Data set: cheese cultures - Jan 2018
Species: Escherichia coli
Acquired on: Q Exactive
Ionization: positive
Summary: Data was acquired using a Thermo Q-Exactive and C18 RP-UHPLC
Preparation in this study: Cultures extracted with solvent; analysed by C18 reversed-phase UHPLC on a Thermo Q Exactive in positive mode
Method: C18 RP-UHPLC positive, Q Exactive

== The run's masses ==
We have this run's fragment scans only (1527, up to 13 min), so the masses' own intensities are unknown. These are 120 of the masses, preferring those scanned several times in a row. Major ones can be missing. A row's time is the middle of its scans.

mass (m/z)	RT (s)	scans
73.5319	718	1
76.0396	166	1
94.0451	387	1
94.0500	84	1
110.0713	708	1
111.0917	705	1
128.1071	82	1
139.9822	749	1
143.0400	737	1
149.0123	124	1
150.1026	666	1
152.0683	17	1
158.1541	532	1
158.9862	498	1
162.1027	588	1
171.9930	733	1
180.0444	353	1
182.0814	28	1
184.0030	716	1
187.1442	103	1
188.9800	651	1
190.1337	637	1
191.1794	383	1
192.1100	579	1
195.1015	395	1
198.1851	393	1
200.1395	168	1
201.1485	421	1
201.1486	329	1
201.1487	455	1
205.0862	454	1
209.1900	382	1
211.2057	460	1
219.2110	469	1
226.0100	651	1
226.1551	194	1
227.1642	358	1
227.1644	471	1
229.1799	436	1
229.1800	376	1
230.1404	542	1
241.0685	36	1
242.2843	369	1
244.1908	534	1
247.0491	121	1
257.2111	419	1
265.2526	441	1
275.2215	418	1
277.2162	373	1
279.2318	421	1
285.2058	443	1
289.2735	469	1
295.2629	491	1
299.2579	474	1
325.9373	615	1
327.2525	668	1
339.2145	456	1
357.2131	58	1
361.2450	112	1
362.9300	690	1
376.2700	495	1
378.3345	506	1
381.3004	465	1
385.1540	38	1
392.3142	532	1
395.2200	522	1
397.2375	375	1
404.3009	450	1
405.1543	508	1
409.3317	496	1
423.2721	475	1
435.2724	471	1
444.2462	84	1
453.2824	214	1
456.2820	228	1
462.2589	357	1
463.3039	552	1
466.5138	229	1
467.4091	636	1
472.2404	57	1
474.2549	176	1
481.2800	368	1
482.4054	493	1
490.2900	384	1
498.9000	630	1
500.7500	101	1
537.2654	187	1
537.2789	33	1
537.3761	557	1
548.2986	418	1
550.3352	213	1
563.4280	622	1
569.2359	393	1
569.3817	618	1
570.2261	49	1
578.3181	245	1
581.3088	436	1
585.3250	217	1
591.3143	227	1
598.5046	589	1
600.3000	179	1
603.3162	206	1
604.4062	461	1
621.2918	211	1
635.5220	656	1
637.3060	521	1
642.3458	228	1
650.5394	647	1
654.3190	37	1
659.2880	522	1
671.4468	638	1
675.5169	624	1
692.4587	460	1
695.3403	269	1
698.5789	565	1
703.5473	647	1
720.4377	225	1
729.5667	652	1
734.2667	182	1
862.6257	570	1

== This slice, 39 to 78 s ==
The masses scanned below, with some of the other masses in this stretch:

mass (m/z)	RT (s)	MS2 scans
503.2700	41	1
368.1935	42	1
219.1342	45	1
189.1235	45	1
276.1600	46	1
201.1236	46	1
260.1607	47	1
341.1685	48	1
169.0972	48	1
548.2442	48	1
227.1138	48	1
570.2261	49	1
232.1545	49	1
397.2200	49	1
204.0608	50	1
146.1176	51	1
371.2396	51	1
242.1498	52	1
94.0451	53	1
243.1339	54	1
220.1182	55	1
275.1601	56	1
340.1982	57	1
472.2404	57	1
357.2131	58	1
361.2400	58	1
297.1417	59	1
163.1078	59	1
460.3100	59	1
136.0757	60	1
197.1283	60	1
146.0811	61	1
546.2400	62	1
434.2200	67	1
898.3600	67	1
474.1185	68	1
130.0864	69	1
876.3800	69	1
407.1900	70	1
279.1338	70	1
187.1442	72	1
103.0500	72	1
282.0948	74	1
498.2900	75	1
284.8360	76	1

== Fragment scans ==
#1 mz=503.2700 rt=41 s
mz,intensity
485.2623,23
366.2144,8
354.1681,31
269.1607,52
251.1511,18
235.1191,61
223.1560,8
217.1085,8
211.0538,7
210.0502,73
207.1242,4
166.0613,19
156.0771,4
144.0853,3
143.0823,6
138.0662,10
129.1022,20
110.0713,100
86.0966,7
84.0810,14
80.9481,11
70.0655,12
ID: By mass alone: 138.0662 C6H8N3O+, 129.1022 C6H13N2O+, 110.0713 C5H8N3+, 84.0810 C5H10N+, 70.0655 C4H8N+. Possible markers: 110.0713 (histidine immonium). Formula: undetermined. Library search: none.

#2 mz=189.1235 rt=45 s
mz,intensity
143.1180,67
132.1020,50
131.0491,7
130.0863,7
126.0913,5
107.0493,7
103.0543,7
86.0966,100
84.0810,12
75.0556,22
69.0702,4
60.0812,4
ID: Fragments: 143.1180 C7H15N2O+, 132.1020 C6H14NO2+, 86.0966 C5H12N+, 75.0556 C2H7N2O+. Ion C8H17N2O3+, likely [M+H]+ of C8H16N2O3; structure open. (p = 0.95). Class: Carboxylic acids and derivatives.
Possible structures for C8H16N2O3 [M+H]+ (probability):
- Gly-Ile, CCC(C)C(NC(=O)CN)C(=O)O, p=15%
- Gly-Leu, CC(C)CC(NC(=O)CN)C(=O)O, p=12%
- other, p=73%

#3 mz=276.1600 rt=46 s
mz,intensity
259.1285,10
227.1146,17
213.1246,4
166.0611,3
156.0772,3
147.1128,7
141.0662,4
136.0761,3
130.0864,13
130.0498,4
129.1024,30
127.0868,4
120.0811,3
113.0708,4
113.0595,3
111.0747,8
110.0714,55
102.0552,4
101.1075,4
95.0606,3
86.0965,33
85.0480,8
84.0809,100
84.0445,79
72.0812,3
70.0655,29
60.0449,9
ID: Assigned product ions: 84.0809 C5H10N+, 84.0445 C4H6NO+. Tentative composition C16H22NO3+. (p = 0.79)

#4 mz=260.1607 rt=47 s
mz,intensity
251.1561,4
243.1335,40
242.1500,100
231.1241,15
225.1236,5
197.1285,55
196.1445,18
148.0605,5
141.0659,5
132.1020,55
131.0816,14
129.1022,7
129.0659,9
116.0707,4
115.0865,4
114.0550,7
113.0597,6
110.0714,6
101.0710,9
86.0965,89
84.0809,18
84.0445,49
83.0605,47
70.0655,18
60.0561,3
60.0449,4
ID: Assigned product ions: 242.1500 C11H20N3O3+, 132.1020 C6H14NO2+, 86.0965 C5H12N+. Ion C11H22N3O4+, likely [M+H]+ of C11H21N3O4; structure open. (p = 0.96). Class: Carboxylic acids and derivatives.
Possible structures for C11H21N3O4 [M+H]+ (probability):
- Gln-Ile, CCC(C)C(NC(=O)C(N)CCC(N)=O)C(=O)O, p=10%
- Gln-Leu, CC(C)CC(NC(=O)C(N)CCC(N)=O)C(=O)O, p=6%
- other, p=84%

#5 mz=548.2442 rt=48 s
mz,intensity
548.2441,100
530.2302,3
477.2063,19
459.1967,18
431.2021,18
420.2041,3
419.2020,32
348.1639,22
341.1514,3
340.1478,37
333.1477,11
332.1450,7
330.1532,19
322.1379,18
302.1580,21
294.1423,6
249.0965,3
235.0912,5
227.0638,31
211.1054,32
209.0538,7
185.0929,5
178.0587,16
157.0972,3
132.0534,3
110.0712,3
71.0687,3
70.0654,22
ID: Fragment formulas: 419.2020 C17H28N6NaO5+, 227.0638 C7H12N2NaO5+, 211.1054 C8H16N2NaO3+, 70.0654 C4H8N+. Ion C22H35N7NaO8+, likely [M+Na]+ of C22H35N7O8; structure open. (p = 0.96)

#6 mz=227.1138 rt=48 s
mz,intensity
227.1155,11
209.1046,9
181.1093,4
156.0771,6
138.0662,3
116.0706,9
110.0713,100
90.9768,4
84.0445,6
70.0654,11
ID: Assigned ions: 110.0713 C5H8N3+, 70.0654 C4H8N+. The ion is C9H15N4O3+. (p = 1.00)

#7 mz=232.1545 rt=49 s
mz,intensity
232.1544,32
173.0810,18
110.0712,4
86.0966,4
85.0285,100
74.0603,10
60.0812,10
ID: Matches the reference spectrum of CAR 4:0: C11H22NO4, ion [M]+.

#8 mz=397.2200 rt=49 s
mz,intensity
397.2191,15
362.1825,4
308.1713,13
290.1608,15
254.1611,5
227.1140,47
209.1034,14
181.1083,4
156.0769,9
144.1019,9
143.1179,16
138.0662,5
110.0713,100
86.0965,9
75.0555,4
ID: Assigned product ions: 227.1140 C9H15N4O3+, 143.1179 C7H15N2O+, 110.0713 C5H8N3+. Ion C17H29N6O5+, likely [M+H]+ of C17H28N6O5; structure open. (p = 1.00). Class: Polypeptides.
Possible structures for C17H28N6O5 [M+H]+ (probability):
- CC(C)CC(NC(=O)CN)C(=O)NC(Cc1cnc[nH]1)C(=O)NC(C)C(=O)O (in silico), p=12%
- CCC(C)C(NC(=O)CN)C(=O)NC(Cc1cnc[nH]1)C(=O)NC(C)C(=O)O (in silico), p=10%
- other, p=78%

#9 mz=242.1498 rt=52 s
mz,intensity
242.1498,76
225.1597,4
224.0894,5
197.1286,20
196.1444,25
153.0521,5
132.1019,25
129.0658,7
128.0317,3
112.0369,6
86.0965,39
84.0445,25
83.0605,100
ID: Fragment formulas: 86.0965 C5H12N+, 84.0445 C4H6NO+, 83.0605 C4H7N2+. The ion is C11H20N3O3+. (p = 0.99). Class: Carboxylic acids and derivatives.
Possible structures (probability):
- Gln-Leu, CC(C)CC(NC(=O)C(N)CCC(N)=O)C(=O)O as [M+H-H2O]+, p=8%
- CC(C)CC1NC(=O)C(CCC(N)=O)NC1=O as [M+H]+, p=6%
- Gln-Ile, CCC(C)C(NC(=O)C(N)CCC(N)=O)C(=O)O as [M+H-H2O]+, p=3%
- other, p=83%

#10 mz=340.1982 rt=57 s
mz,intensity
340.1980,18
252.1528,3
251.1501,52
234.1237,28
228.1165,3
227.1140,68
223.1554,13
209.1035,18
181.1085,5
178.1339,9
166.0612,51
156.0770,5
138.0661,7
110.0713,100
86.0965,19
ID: Fragments: 251.1501 C12H19N4O2+, 227.1140 C9H15N4O3+, 166.0612 C7H8N3O2+, 110.0713 C5H8N3+. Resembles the [M+H]+ spectrum of Histidinyl-Leucine (CC(C)CC(NC(=O)C(N)Cc1c[nH]cn1)C(=O)O, m/z 269.1608); the precursor differs by +C3H5NO. So [M+H]+ of C15H25N5O4. The link is tentative.

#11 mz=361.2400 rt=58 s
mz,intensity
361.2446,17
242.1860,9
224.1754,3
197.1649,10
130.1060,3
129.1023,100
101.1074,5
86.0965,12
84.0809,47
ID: By mass alone: 129.1023 C6H13N2O+, 86.0965 C5H12N+, 84.0809 C5H10N+. Possible markers: 84.0809 (lysine or pipecolate immonium). Formula: undetermined. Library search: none.

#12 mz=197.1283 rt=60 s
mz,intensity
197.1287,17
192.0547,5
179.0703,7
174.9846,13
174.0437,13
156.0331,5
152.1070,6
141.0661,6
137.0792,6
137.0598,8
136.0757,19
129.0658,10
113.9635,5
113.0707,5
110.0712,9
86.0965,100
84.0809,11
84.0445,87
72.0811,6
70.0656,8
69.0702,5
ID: Fragment formulas: 86.0965 C5H12N+, 84.0445 C4H6NO+. The ion is C10H17N2O2+. (p = 0.98). Class: Carboxylic acids and derivatives.
Possible structures for C10H16N2O2 [M+H]+ (probability):
- Fasoracetam, O=C1CCC(C(=O)N2CCCCC2)N1, p=17%
- other, p=83%

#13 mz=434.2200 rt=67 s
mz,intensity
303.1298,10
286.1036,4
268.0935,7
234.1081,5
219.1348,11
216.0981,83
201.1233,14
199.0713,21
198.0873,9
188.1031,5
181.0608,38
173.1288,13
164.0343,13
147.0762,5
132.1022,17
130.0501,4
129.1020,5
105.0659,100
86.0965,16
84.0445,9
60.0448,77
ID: By mass alone: 173.1288 C8H17N2O2+, 132.1022 C6H14NO2+, 105.0659 C3H9N2O2+, 86.0965 C5H12N+, 60.0448 C2H6NO+. Possible markers: 86.0965 (leucine or isoleucine immonium). Formula: undetermined. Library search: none.

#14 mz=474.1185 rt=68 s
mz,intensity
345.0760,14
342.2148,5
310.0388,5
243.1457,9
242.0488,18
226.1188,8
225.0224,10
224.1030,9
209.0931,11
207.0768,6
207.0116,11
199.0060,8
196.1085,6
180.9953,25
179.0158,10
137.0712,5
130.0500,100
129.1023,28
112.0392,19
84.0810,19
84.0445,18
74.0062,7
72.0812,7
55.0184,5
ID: Peaks explained: 180.9953 C8H5O3S+, 130.0500 C5H8NO3+, 129.1023 C6H13N2O+. Ion C18H24N3O10S+, likely [M+H]+ of C18H23N3O10S; structure open. (p = 0.91). Class: Carboxylic acids and derivatives.
Possible structures for C18H23N3O10S [M+H]+ (probability):
- NC(CCC(=O)NC(CSc1cc(CC(=O)O)cc(O)c1O)C(=O)NCC(=O)O)C(=O)O (in silico), p=12%
- NC(CCC(=O)NC(CSc1cc(C(O)C(=O)O)ccc1O)C(=O)NCC(=O)O)C(=O)O (in silico), p=5%
- other, p=83%

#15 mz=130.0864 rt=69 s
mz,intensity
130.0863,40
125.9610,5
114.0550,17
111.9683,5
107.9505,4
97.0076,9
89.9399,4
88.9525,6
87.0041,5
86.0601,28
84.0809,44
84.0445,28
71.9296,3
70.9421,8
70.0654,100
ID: Assigned product ions: 84.0809 C5H10N+, 70.0654 C4H8N+. The ion is C6H12NO2+. (p = 1.00)

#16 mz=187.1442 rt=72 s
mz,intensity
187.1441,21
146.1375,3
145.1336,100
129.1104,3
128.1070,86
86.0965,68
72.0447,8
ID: Fragments: 145.1336 C7H17N2O+, 128.1070 C7H14NO+, 86.0965 C5H12N+. Neutral formula C9H18N2O2 ([M+H]+); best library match N-(5-acetamidopentyl)acetamide, SMILES CC(=O)NCCCCCNC(C)=O.

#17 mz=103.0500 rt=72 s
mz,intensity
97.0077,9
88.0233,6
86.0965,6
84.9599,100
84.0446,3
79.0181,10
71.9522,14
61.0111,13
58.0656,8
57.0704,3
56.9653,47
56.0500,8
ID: Tentative composition C3H7N2O2+. Much of the strong signal is not assigned to this ion.

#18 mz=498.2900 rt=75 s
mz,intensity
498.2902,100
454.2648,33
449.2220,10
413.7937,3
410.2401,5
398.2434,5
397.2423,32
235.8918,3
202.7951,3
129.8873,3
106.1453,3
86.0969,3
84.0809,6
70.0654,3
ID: Fragment formulas: 397.2423 C17H34N4NaO5+, 84.0809 C5H10N+. Tentative composition C21H41N5NaO7+. (p = 0.70)

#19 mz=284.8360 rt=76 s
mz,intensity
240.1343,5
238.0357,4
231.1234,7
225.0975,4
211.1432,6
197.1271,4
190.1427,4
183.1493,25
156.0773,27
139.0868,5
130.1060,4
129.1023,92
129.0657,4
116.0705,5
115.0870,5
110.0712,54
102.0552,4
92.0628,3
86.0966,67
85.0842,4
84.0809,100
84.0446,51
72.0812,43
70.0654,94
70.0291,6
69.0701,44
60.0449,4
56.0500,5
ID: By mass alone: 84.0809 C5H10N+, 84.0446 C4H6NO+, 72.0812 C4H10N+, 70.0654 C4H8N+, 69.0701 C5H9+. Possible markers: 84.0809 (lysine or pipecolate immonium), 84.0446 (glutamate or glutamine fragment), 70.0654 (proline immonium). Formula: undetermined. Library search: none.

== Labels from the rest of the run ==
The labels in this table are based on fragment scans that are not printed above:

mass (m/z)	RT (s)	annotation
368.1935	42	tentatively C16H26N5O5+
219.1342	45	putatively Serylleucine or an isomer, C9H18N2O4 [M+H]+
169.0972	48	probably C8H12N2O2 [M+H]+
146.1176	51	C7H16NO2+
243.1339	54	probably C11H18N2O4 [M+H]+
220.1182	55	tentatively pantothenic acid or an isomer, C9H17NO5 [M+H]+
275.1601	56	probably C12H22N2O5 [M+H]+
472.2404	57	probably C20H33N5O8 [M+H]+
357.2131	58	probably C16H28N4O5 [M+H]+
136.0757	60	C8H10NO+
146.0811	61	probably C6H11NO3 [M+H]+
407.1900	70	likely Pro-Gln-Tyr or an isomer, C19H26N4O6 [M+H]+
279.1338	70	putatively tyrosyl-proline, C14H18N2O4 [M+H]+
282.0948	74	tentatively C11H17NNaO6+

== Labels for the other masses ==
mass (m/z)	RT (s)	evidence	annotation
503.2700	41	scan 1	not assigned
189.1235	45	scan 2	probably C8H16N2O3 [M+H]+
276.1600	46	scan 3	tentatively C16H22NO3+
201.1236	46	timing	probably [M+H-H2O]+ of the molecule that gives 219.1342 (putatively Serylleucine or an isomer)
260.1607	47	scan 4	probably C11H21N3O4 [M+H]+
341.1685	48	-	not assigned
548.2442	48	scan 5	probably C22H35N7O8 [M+Na]+
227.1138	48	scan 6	C9H15N4O3+
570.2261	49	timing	probably [M+2Na-H]+ of the molecule that gives 548.2442 (C22H35N7O8)
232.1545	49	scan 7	putatively CAR 4:0, C11H22NO4 [M]+
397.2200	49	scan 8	probably C17H28N6O5 [M+H]+
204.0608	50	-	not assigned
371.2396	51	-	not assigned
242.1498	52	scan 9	C11H20N3O3+
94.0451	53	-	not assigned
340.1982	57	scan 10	probably C15H25N5O4 [M+H]+
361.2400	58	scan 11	not assigned
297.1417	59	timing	probably [M+Na]+ of the molecule that gives 275.1601 (C12H22N2O5)
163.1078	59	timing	probably [M+NH4]+ of the molecule that gives 146.0811 (C6H11NO3)
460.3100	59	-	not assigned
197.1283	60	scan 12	C10H17N2O2+
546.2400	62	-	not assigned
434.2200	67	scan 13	not assigned
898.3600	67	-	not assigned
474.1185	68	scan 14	probably C18H23N3O10S [M+H]+
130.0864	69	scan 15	C6H12NO2+
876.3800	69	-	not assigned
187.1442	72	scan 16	putatively N-(5-acetamidopentyl)acetamide, C9H18N2O2 [M+H]+
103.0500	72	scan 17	tentatively C3H7N2O2+ (the spectrum may be mixed)
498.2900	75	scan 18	tentatively C21H41N5NaO7+
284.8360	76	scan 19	not assigned

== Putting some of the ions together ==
- At 45 s, 2 masses probably come from one molecule, putatively Serylleucine or an isomer (C9H18N2O4): 219.1342 [M+H]+ and 201.1236 [M+H-H2O]+.
- At 48 s, 2 masses probably come from one molecule, C22H35N7O8: 548.2442 [M+Na]+ and 570.2261 [M+2Na-H]+.
- At 56 s, 2 masses probably come from one molecule, C12H22N2O5: 275.1601 [M+H]+ and 297.1417 [M+Na]+.
- At 61 s, 2 masses probably come from one molecule, C6H11NO3: 146.0811 [M+H]+ and 163.1078 [M+NH4]+.